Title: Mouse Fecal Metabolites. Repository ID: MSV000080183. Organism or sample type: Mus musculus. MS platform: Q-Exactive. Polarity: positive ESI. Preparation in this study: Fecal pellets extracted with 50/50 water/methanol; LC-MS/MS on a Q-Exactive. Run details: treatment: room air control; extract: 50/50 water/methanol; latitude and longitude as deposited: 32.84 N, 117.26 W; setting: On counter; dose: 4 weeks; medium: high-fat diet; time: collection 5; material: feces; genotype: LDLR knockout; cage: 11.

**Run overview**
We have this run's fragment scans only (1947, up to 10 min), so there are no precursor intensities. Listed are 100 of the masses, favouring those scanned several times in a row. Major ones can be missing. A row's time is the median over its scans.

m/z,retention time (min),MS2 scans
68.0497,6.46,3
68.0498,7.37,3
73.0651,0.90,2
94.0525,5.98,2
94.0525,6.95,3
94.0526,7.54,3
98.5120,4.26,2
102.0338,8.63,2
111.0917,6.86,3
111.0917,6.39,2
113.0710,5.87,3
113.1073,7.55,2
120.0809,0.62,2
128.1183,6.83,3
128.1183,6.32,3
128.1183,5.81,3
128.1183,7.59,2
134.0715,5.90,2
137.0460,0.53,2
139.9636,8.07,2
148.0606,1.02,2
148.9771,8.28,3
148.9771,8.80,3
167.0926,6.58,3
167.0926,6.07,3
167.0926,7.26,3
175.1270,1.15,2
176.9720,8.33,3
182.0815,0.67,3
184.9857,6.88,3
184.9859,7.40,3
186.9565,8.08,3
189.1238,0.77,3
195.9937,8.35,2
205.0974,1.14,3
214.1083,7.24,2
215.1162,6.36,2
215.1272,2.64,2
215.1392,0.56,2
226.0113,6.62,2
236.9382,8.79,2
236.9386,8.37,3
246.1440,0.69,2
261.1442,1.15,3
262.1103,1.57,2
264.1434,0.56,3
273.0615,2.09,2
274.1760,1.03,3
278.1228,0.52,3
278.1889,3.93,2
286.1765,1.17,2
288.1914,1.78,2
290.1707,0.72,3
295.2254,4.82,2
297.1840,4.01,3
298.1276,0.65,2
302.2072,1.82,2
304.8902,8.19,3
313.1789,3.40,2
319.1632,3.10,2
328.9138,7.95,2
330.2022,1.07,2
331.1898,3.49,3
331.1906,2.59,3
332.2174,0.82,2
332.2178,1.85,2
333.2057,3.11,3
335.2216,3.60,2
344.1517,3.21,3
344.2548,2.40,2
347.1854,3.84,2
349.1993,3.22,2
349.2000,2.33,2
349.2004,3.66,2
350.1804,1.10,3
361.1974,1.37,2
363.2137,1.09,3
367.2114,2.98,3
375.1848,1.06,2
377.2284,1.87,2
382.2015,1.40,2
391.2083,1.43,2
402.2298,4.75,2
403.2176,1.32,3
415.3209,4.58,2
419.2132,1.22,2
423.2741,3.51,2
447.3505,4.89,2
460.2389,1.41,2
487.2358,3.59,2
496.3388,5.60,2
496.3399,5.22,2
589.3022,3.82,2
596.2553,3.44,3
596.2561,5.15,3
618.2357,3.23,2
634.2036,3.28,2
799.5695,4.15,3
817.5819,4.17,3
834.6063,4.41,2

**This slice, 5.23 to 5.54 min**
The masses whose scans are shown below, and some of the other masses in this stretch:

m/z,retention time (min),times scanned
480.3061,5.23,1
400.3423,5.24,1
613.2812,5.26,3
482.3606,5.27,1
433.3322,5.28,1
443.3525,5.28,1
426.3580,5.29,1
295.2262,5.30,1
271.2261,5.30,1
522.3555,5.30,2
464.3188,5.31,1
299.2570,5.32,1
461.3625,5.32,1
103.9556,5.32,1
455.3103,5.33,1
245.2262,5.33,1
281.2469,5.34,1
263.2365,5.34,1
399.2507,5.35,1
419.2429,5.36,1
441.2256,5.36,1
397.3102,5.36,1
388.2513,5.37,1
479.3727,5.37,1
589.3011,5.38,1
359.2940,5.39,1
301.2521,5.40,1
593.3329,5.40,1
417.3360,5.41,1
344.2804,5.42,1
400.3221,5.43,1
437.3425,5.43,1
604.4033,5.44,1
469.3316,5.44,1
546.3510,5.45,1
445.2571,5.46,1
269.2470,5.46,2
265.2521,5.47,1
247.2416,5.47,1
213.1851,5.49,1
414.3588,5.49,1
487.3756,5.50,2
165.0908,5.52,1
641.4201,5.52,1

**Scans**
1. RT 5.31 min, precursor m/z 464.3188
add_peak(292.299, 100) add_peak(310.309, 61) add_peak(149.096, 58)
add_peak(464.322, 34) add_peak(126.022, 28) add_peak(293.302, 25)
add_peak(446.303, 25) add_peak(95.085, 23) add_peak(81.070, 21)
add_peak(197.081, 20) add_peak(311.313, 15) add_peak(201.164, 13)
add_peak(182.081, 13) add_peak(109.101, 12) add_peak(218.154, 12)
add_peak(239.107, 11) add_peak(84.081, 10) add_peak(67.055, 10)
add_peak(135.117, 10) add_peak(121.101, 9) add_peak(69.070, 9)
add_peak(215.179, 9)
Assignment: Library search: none. Formula: undetermined. Low-mass fragments fit 135.117 C10H15+, 121.101 C9H13+, 109.101 C8H13+, 95.085 C7H11+, 84.081 C5H10N+, 81.070 C6H9+, 69.070 C5H9+, 67.055 C5H7+.

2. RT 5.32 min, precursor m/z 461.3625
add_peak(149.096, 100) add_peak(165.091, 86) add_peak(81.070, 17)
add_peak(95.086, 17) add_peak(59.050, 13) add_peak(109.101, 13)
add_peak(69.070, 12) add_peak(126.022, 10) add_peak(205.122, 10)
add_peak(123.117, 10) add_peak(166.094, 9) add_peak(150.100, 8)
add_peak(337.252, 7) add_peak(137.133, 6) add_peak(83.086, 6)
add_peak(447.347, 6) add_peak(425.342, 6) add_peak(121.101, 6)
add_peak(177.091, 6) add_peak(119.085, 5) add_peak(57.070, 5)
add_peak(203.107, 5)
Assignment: Ion C29H49O4+, likely [M+H]+ of C29H48O4; structure open. (p = 0.89). Likely class: Prenol lipids.
Peaks:
57.070 = C4H9+
59.050 = C3H7O+
69.070 = C5H9+
81.070 = C6H9+
83.086 = C6H11+
95.086 = C7H11+
109.101 = C8H13+
119.085 = C9H11+
121.101 = C9H13+
123.117 = C9H15+
137.133 = C10H17+
149.096 = C10H13O+
165.091 = C10H13O2+
177.091 = C11H13O2+
203.107 = C13H15O2+
205.122 = C13H17O2+
425.342 = C29H45O2+ (loss of 2 H2O)
447.347 = C28H47O4+ (loss of CH2)
Structure candidates for C29H48O4 [M+H]+, most likely first:
13'-carboxy-alpha-tocopherol, Cc1c(C)c2c(c(C)c1O)CCC(C)(CCCC(C)CCCC(C)CCCC(C)C(=O)O)O2, p=0.25
CC(=CCCC(C)(O)CCc1c(C)c(O)c(C)c(C)c1O)CCC=C(C)CCCC(C)(C)O, p=0.04
something else, p=0.71

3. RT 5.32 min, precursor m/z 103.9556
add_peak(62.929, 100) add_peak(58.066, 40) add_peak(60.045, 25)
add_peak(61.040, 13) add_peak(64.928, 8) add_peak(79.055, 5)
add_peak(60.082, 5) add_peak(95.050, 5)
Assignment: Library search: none. Formula: undetermined.

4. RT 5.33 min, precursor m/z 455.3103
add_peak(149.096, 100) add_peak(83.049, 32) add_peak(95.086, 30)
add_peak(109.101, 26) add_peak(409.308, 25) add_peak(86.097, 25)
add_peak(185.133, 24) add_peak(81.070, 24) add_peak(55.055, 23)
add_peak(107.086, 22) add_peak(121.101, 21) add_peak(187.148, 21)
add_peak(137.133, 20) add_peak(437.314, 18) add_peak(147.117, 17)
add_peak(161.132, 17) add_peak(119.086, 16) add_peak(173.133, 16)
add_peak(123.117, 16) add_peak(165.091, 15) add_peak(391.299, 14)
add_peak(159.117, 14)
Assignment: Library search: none. Ranked ion formulas (unconfirmed): C24H43N2O6+, score 0.68. The first would be C24H42N2O6 as [M+H]+. Assuming C24H43N2O6+: fragment formulas: 409.308 C23H41N2O4+, 187.148 C14H19+, 185.133 C14H17+, 173.133 C13H17+, 165.091 C10H13O2+, 161.132 C12H17+, 159.117 C12H15+, 149.096 C10H13O+, 147.117 C11H15+, 137.133 C10H17+, 123.117 C9H15+, 121.101 C9H13+, 119.086 C9H11+, 109.101 C8H13+, 107.086 C8H11+, 95.086 C7H11+, 86.097 C5H12N+, 83.049 C5H7O+, 81.070 C6H9+, 55.055 C4H7+.

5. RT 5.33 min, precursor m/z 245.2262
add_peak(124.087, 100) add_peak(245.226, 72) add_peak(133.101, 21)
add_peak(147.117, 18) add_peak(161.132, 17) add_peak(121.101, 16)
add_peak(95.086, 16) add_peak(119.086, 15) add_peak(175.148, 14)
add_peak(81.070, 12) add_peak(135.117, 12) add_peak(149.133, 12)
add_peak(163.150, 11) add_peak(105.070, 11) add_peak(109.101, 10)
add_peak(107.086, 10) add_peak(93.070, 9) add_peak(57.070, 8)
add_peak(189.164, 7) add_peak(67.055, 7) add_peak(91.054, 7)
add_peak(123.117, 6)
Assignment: Composition C18H29+; not identified further. (p = 1.00).
Peaks:
57.070 = C4H9+ (loss of C14H20)
67.055 = C5H7+ (loss of C13H22)
81.070 = C6H9+ (loss of C12H20)
91.054 = C7H7+ (loss of C11H22)
93.070 = C7H9+ (loss of C11H20)
95.086 = C7H11+ (loss of C11H18)
105.070 = C8H9+ (loss of C10H20)
107.086 = C8H11+ (loss of C10H18)
109.101 = C8H13+ (loss of C10H16)
119.086 = C9H11+ (loss of C9H18)
121.101 = C9H13+ (loss of C9H16)
123.117 = C9H15+ (loss of C9H14)
133.101 = C10H13+ (loss of C8H16)
135.117 = C10H15+ (loss of C8H14)
147.117 = C11H15+ (loss of C7H14)
149.133 = C11H17+ (loss of C7H12)
161.132 = C12H17+ (loss of C6H12)
175.148 = C13H19+ (loss of C5H10)
189.164 = C14H21+ (loss of C4H8)
245.226 = C18H29+ (precursor)
Structure candidates for C18H30O [M+H-H2O]+, most likely first:
octadeca-7,9,12,15-tetraen-6-ol, CCC=CCC=CCC=CC=CC(O)CCCCC, p=0.05
something else, p=0.95

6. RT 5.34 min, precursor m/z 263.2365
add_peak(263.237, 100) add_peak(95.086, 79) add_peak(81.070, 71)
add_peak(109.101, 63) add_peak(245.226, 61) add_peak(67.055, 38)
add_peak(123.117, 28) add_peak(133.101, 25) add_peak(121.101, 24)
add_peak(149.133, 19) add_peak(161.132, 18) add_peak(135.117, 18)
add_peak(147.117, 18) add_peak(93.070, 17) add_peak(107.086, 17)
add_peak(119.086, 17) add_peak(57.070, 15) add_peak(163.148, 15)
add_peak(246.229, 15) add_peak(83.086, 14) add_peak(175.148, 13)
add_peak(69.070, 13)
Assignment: Composition C18H31O+; not identified further. (p = 1.00). Likely class: Fatty Acyls.
Peaks:
57.070 = C4H9+
67.055 = C5H7+ (loss of C13H24O)
69.070 = C5H9+ (loss of C13H22O)
81.070 = C6H9+ (loss of C12H22O)
83.086 = C6H11+ (loss of C12H20O)
93.070 = C7H9+ (loss of C11H22O)
95.086 = C7H11+ (loss of C11H20O)
107.086 = C8H11+ (loss of C10H20O)
109.101 = C8H13+ (loss of C10H18O)
119.086 = C9H11+ (loss of C9H20O)
121.101 = C9H13+ (loss of C9H18O)
123.117 = C9H15+ (loss of C9H16O)
133.101 = C10H13+ (loss of C8H18O)
135.117 = C10H15+ (loss of C8H16O)
147.117 = C11H15+ (loss of C7H16O)
149.133 = C11H17+ (loss of C7H14O)
161.132 = C12H17+ (loss of C6H14O)
163.148 = C12H19+ (loss of C6H12O)
175.148 = C13H19+ (loss of C5H12O)
245.226 = C18H29+ (loss of H2O)
263.237 = C18H31O+ (precursor)

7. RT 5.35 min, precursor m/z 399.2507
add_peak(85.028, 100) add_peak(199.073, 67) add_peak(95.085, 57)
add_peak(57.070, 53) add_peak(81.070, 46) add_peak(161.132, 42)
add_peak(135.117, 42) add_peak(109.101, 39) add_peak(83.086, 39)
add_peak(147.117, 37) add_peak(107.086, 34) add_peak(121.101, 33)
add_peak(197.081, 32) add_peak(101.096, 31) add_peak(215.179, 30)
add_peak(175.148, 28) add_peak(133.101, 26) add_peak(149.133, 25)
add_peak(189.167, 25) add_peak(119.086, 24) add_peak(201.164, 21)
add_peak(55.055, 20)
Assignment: Likely Tri(butoxyethyl)phosphate, CCCCOCCOP(=O)(OCCOCCCC)OCCOCCCC (C18H39O7P, [M+H]+). (p = 0.84).
Peaks:
55.055 = C4H7+
57.070 = C4H9+
81.070 = C6H9+
83.086 = C6H11+
85.028 = C4H5O2+
95.085 = C7H11+
101.096 = C6H13O+
107.086 = C8H11+
109.101 = C8H13+
119.086 = C9H11+
121.101 = C9H13+
133.101 = C10H13+
135.117 = C10H15+
147.117 = C11H15+
149.133 = C11H17+
161.132 = C12H17+
175.148 = C13H19+
197.081 = C10H13O4+
199.073 = C6H16O5P+
201.164 = C15H21+
215.179 = C16H23+
Structure candidates for C18H39O7P [M+H]+, most likely first:
Tri(butoxyethyl)phosphate, CCCCOCCOP(=O)(OCCOCCCC)OCCOCCCC, p=0.84
something else, p=0.16

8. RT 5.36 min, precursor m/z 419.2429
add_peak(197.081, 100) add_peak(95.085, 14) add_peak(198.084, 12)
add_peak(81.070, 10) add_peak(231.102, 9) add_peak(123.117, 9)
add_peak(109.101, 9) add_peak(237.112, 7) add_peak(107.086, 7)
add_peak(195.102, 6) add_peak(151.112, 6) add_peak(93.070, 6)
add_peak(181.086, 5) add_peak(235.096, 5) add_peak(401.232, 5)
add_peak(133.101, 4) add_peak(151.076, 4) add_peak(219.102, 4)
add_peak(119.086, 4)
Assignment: Ion C24H35O6+, likely [M+H]+ of C24H34O6; structure open. (p = 0.85). Likely class: Prenol lipids.
Peaks:
81.070 = C6H9+
93.070 = C7H9+
95.085 = C7H11+
107.086 = C8H11+
109.101 = C8H13+
119.086 = C9H11+
123.117 = C9H15+
133.101 = C10H13+
151.076 = C9H11O2+
151.112 = C10H15O+
181.086 = C10H13O3+
195.102 = C11H15O3+
197.081 = C10H13O4+
219.102 = C13H15O3+
231.102 = C14H15O3+ (loss of C10H20O3)
235.096 = C13H15O4+ (loss of C11H20O2)
237.112 = C13H17O4+ (loss of C11H18O2)
401.232 = C24H33O5+ (loss of H2O)
Structure candidates for C24H34O6 [M+H]+, most likely first:
COC1=C(OC)C(=O)C(CC=C(C)CCC=C(C)CCCC(C)C(=O)O)=C(C)C1=O (in silico), p=0.11
something else, p=0.89

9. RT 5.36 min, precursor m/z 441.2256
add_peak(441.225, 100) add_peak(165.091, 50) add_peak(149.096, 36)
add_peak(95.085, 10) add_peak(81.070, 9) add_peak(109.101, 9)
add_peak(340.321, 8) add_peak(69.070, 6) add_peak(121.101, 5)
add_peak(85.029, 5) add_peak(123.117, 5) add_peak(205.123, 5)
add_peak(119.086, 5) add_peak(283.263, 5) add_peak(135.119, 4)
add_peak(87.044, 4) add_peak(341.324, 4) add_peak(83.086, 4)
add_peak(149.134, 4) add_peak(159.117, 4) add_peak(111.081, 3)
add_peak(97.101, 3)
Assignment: Comes out with scan 8, and together they fit one molecule, C24H34O6, as [M+H]+ there and [M+Na]+ here. So this ion is probably C24H34NaO6+.
Peaks:
69.070 = C5H9+
81.070 = C6H9+
83.086 = C6H11+
85.029 = C4H5O2+
87.044 = C4H7O2+
95.085 = C7H11+
97.101 = C7H13+
109.101 = C8H13+
111.081 = C7H11O+
119.086 = C9H11+
121.101 = C9H13+
123.117 = C9H15+
149.096 = C10H13O+
159.117 = C12H15+
165.091 = C10H13O2+
205.123 = C13H17O2+
441.225 = C24H34NaO6+ (precursor)

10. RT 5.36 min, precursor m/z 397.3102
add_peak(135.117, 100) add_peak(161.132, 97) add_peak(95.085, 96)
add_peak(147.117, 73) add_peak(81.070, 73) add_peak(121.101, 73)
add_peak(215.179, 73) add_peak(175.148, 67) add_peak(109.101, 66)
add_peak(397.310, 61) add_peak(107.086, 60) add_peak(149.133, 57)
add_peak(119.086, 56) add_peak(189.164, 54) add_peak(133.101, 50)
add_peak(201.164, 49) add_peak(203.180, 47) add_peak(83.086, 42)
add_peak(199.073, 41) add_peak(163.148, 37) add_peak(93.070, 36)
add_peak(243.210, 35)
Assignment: Composition C27H41O2+; not identified further. (p = 0.99).
Peaks:
81.070 = C6H9+
83.086 = C6H11+
93.070 = C7H9+
95.085 = C7H11+
107.086 = C8H11+
109.101 = C8H13+
119.086 = C9H11+
121.101 = C9H13+
133.101 = C10H13+
135.117 = C10H15+
147.117 = C11H15+
149.133 = C11H17+
161.132 = C12H17+
163.148 = C12H19+
175.148 = C13H19+
189.164 = C14H21+
201.164 = C15H21+ (loss of C12H20O2)
203.180 = C15H23+ (loss of C12H18O2)
215.179 = C16H23+ (loss of C11H18O2)
243.210 = C18H27+ (loss of C9H14O2)
397.310 = C27H41O2+ (precursor)

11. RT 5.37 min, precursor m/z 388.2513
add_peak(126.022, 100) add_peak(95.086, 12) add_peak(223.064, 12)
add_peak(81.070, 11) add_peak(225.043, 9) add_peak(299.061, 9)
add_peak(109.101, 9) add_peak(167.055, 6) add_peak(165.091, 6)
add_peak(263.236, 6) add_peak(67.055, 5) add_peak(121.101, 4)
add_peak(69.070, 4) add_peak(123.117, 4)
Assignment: C20H37NO4S, [M+H]+: FA 18:2 amide of taurine or an isomer (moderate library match).
Peaks:
81.070 = C6H9+
95.086 = C7H11+
109.101 = C8H13+
121.101 = C9H13+
123.117 = C9H15+
126.022 = C2H8NO3S+
263.236 = C18H31O+ (loss of C2H7NO3S)

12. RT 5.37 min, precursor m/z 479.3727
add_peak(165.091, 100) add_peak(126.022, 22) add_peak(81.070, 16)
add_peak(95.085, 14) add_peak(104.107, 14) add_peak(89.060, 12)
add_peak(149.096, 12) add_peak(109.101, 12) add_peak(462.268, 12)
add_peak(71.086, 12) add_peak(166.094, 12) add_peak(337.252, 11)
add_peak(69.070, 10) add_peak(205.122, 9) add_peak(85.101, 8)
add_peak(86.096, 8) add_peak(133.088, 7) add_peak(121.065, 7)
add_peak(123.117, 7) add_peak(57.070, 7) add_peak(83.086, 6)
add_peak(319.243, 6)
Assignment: Ion C29H51O5+, likely [M+H]+ of C29H50O5; structure open. (p = 0.94). Likely class: Prenol lipids.
Peaks:
57.070 = C4H9+
69.070 = C5H9+
71.086 = C5H11+
81.070 = C6H9+
83.086 = C6H11+
85.101 = C6H13+
95.085 = C7H11+
109.101 = C8H13+
121.065 = C8H9O+
123.117 = C9H15+
149.096 = C10H13O+
165.091 = C10H13O2+
205.122 = C13H17O2+

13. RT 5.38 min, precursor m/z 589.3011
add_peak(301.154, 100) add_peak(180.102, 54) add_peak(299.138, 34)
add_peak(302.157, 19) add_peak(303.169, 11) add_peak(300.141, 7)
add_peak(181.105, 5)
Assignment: Ion C33H41N4O6+, likely [M+H]+ of C33H40N4O6; structure open. (p = 0.96). Likely class: Tetrapyrroles and derivatives.
Peaks:
180.102 = C10H14NO2+
299.138 = C17H19N2O3+
301.154 = C17H21N2O3+
303.169 = C17H23N2O3+

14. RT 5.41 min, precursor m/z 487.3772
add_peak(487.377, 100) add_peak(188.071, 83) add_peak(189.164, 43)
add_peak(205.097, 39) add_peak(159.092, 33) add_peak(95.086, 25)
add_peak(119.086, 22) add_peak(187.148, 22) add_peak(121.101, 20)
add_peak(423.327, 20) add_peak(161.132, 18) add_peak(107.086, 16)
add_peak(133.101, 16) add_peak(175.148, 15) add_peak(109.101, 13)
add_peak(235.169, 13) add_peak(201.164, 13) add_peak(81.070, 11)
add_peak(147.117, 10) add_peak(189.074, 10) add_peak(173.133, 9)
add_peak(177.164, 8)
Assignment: Tentative composition C31H51O4+. (p = 0.69).
Peaks:
81.070 = C6H9+
95.086 = C7H11+
107.086 = C8H11+
109.101 = C8H13+
119.086 = C9H11+
121.101 = C9H13+
133.101 = C10H13+
147.117 = C11H15+
161.132 = C12H17+
173.133 = C13H17+
175.148 = C13H19+
177.164 = C13H21+
187.148 = C14H19+
189.164 = C14H21+
201.164 = C15H21+
235.169 = C15H23O2+
423.327 = C29H43O2+
487.377 = C31H51O4+ (precursor)

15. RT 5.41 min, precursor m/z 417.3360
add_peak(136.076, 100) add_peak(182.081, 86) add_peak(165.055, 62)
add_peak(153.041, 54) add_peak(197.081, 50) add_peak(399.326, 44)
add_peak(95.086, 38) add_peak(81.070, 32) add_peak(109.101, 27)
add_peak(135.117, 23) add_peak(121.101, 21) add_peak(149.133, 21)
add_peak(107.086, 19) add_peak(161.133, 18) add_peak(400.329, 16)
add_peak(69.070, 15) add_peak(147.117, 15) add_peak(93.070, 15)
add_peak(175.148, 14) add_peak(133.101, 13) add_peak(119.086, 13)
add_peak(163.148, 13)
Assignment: Composition C27H45O3+; not identified further. (p = 0.97). Likely class: Steroids and steroid derivatives.
Peaks:
69.070 = C5H9+
81.070 = C6H9+
93.070 = C7H9+
95.086 = C7H11+
107.086 = C8H11+
109.101 = C8H13+
119.086 = C9H11+
121.101 = C9H13+
133.101 = C10H13+
135.117 = C10H15+
147.117 = C11H15+
149.133 = C11H17+
161.133 = C12H17+
163.148 = C12H19+
165.055 = C9H9O3+
175.148 = C13H19+
399.326 = C27H43O2+ (loss of H2O)
Structure candidates, most likely first:
Calcitriol, C=C1C(=CC=C2CCCC3(C)C2CCC3C(C)CCCC(C)(C)O)CC(O)CC1O as [M+H]+, p=0.07
3-hydroxy-5-cholestenoic acid, CC(CCCC(C)C1CCC2C3CC=C4CC(O)CCC4(C)C3CCC12C)C(=O)O as [M+H]+, p=0.06
CC(CCC(O)C(C)C(=O)O)C1CCC2C3CCC4CC(O)CCC4(C)C3CCC12C as [M+H-H2O]+, p=0.03
something else, p=0.84

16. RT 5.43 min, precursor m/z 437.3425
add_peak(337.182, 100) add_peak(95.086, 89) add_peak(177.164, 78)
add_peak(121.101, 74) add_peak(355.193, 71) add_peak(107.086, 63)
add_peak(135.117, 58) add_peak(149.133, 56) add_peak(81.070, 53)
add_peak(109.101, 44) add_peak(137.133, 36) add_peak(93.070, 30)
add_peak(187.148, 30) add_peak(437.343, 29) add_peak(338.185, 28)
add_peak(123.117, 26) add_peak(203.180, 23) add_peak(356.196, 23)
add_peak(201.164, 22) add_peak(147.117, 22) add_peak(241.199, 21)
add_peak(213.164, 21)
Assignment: Composition C30H45O2+; not identified further. (p = 1.00).
Peaks:
81.070 = C6H9+
93.070 = C7H9+
95.086 = C7H11+
107.086 = C8H11+
109.101 = C8H13+
121.101 = C9H13+
123.117 = C9H15+
135.117 = C10H15+
137.133 = C10H17+
147.117 = C11H15+
149.133 = C11H17+
177.164 = C13H21+
187.148 = C14H19+
201.164 = C15H21+
203.180 = C15H23+
213.164 = C16H21+
437.343 = C30H45O2+ (precursor)
Structure candidates for C30H48O4 [M+H-2H2O]+, most likely first:
Hederagenin, CC1(C)CCC2(C(=O)O)CCC3(C)C(=CCC4C5(C)CCC(O)C(C)(CO)C5CCC43C)C2C1, p=0.12
something else, p=0.88

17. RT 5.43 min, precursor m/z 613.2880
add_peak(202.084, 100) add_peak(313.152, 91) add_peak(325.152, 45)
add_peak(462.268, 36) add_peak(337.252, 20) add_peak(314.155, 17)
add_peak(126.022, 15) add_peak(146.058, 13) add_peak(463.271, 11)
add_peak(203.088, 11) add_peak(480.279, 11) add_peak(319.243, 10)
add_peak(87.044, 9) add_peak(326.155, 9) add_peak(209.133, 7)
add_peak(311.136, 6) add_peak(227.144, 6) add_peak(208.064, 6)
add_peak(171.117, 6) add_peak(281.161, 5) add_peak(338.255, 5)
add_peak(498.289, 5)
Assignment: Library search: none. Formula: undetermined. Low-mass fragments fit 171.117 C13H15+, 87.044 C4H7O2+.

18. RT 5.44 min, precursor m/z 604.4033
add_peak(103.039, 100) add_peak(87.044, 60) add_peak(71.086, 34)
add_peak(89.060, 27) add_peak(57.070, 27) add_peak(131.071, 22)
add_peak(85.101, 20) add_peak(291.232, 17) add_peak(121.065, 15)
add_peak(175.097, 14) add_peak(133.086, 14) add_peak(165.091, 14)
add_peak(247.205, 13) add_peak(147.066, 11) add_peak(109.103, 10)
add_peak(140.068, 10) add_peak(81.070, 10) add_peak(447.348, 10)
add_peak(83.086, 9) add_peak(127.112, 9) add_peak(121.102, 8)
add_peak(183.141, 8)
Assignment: Tentatively CCCCCCCCCc1ccc(OCCOCCOCCOCCOCCOCCOCCOCC(=O)O)cc1 or a related isomer (C31H54O10, [M+NH4]+). (p = 0.52). Likely class: Phenol ethers.
Peaks:
57.070 = C4H9+
71.086 = C5H11+
81.070 = C6H9+
83.086 = C6H11+
85.101 = C6H13+
87.044 = C4H7O2+
89.060 = C4H9O2+
103.039 = C4H7O3+
121.065 = C8H9O+
121.102 = C9H13+
127.112 = C8H15O+
131.071 = C6H11O3+
133.086 = C6H13O3+
147.066 = C6H11O4+
165.091 = C10H13O2+
175.097 = C8H15O4+
247.205 = C17H27O+
291.232 = C19H31O2+
447.348 = C28H47O4+
Structure candidates for C31H54O10 [M+NH4]+, most likely first:
CCCCCCCCCc1ccc(OCCOCCOCCOCCOCCOCCOCCOCC(=O)O)cc1, p=0.39
CCC(C)CCC(CC)c1ccc(OCCOCCOCCOCCOCCOCCOCCOCC(=O)O)cc1, p=0.05
CCCCCCC(C)(C)c1ccc(OCCOCCOCCOCCOCCOCCOCCOCC(=O)O)cc1 (in silico), p=0.03
something else, p=0.53

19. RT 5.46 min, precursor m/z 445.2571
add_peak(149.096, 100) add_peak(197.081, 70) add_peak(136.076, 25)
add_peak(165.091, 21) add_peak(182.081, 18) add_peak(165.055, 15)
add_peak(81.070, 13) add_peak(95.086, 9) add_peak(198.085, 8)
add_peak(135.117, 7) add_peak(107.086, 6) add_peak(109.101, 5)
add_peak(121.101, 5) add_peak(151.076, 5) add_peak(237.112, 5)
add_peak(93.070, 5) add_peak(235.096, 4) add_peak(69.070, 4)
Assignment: Tentative composition C26H37O6+. (p = 0.57).
Peaks:
69.070 = C5H9+
81.070 = C6H9+
93.070 = C7H9+
95.086 = C7H11+
107.086 = C8H11+
109.101 = C8H13+
121.101 = C9H13+
135.117 = C10H15+
149.096 = C10H13O+
151.076 = C9H11O2+
165.055 = C9H9O3+
165.091 = C10H13O2+
197.081 = C10H13O4+
235.096 = C13H15O4+
237.112 = C13H17O4+

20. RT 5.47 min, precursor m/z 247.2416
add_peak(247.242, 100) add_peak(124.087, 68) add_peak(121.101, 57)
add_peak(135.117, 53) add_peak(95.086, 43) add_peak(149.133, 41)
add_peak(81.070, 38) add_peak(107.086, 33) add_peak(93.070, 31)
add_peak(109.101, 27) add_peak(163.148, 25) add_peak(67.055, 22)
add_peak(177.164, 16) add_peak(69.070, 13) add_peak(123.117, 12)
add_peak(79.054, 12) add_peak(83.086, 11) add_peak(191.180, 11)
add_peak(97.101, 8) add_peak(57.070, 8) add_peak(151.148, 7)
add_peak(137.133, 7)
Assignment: Composition C18H31+; not identified further. (p = 1.00).
Peaks:
57.070 = C4H9+ (loss of C14H22)
67.055 = C5H7+ (loss of C13H24)
69.070 = C5H9+ (loss of C13H22)
79.054 = C6H7+ (loss of C12H24)
81.070 = C6H9+ (loss of C12H22)
83.086 = C6H11+ (loss of C12H20)
93.070 = C7H9+ (loss of C11H22)
95.086 = C7H11+ (loss of C11H20)
97.101 = C7H13+ (loss of C11H18)
107.086 = C8H11+ (loss of C10H20)
109.101 = C8H13+ (loss of C10H18)
121.101 = C9H13+ (loss of C9H18)
123.117 = C9H15+ (loss of C9H16)
135.117 = C10H15+ (loss of C8H16)
137.133 = C10H17+ (loss of C8H14)
149.133 = C11H17+ (loss of C7H14)
151.148 = C11H19+ (loss of C7H12)
163.148 = C12H19+ (loss of C6H12)
177.164 = C13H21+ (loss of C5H10)
191.180 = C14H23+ (loss of C4H8)
247.242 = C18H31+ (precursor)

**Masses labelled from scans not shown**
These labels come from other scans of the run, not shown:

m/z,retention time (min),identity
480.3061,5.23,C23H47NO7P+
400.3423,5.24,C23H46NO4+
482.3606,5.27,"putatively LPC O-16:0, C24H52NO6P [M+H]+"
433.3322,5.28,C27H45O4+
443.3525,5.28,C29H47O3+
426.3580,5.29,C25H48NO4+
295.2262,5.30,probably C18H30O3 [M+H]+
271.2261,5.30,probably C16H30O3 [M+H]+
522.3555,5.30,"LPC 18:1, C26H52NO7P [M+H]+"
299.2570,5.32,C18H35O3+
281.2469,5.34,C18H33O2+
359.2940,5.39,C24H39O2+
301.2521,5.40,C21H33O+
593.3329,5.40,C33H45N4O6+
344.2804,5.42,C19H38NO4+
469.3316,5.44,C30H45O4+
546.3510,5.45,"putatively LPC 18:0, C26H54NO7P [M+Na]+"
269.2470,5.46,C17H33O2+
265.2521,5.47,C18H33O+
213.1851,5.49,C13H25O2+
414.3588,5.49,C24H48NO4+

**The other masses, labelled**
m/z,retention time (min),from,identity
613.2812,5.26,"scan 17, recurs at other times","unlabelled (perhaps background, or a peak's tail)"
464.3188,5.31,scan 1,unlabelled
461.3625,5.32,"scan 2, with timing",probably [M+H-H2O]+ of the molecule that gives 479.3727 (C29H50O5)
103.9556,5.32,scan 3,unlabelled
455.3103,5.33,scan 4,unlabelled
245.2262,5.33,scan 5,C18H29+
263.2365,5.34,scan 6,C18H31O+
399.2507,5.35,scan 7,"likely Tri(butoxyethyl)phosphate, C18H39O7P [M+H]+, usually a lab contaminant"
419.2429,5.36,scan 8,probably C24H34O6 [M+H]+
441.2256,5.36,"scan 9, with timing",probably [M+Na]+ of the molecule that gives 419.2429 (C24H34O6)
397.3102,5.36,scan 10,C27H41O2+
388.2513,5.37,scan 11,"tentatively FA 18:2 amide of taurine or an isomer, C20H37NO4S [M+H]+"
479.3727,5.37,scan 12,probably C29H50O5 [M+H]+
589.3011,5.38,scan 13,probably C33H40N4O6 [M+H]+
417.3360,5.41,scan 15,C27H45O3+
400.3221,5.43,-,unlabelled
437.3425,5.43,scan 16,C30H45O2+
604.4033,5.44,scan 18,"tentatively CCCCCCCCCc1ccc(OCCOCCOCCOCCOCCOCCOCCOCC(=O)O)cc1 or an isomer, C31H54O10 [M+NH4]+, usually a lab contaminant"
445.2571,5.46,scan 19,tentatively C26H37O6+
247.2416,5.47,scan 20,C18H31+
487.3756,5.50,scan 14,tentatively C31H51O4+
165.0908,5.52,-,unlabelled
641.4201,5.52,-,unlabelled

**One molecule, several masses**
- At 5.36 min, 2 masses probably come from one molecule, C24H34O6: 419.2429 [M+H]+ and 441.2256 [M+Na]+.
- At 5.37 min, 2 masses probably come from one molecule, C29H50O5: 479.3727 [M+H]+ and 461.3625 [M+H-H2O]+.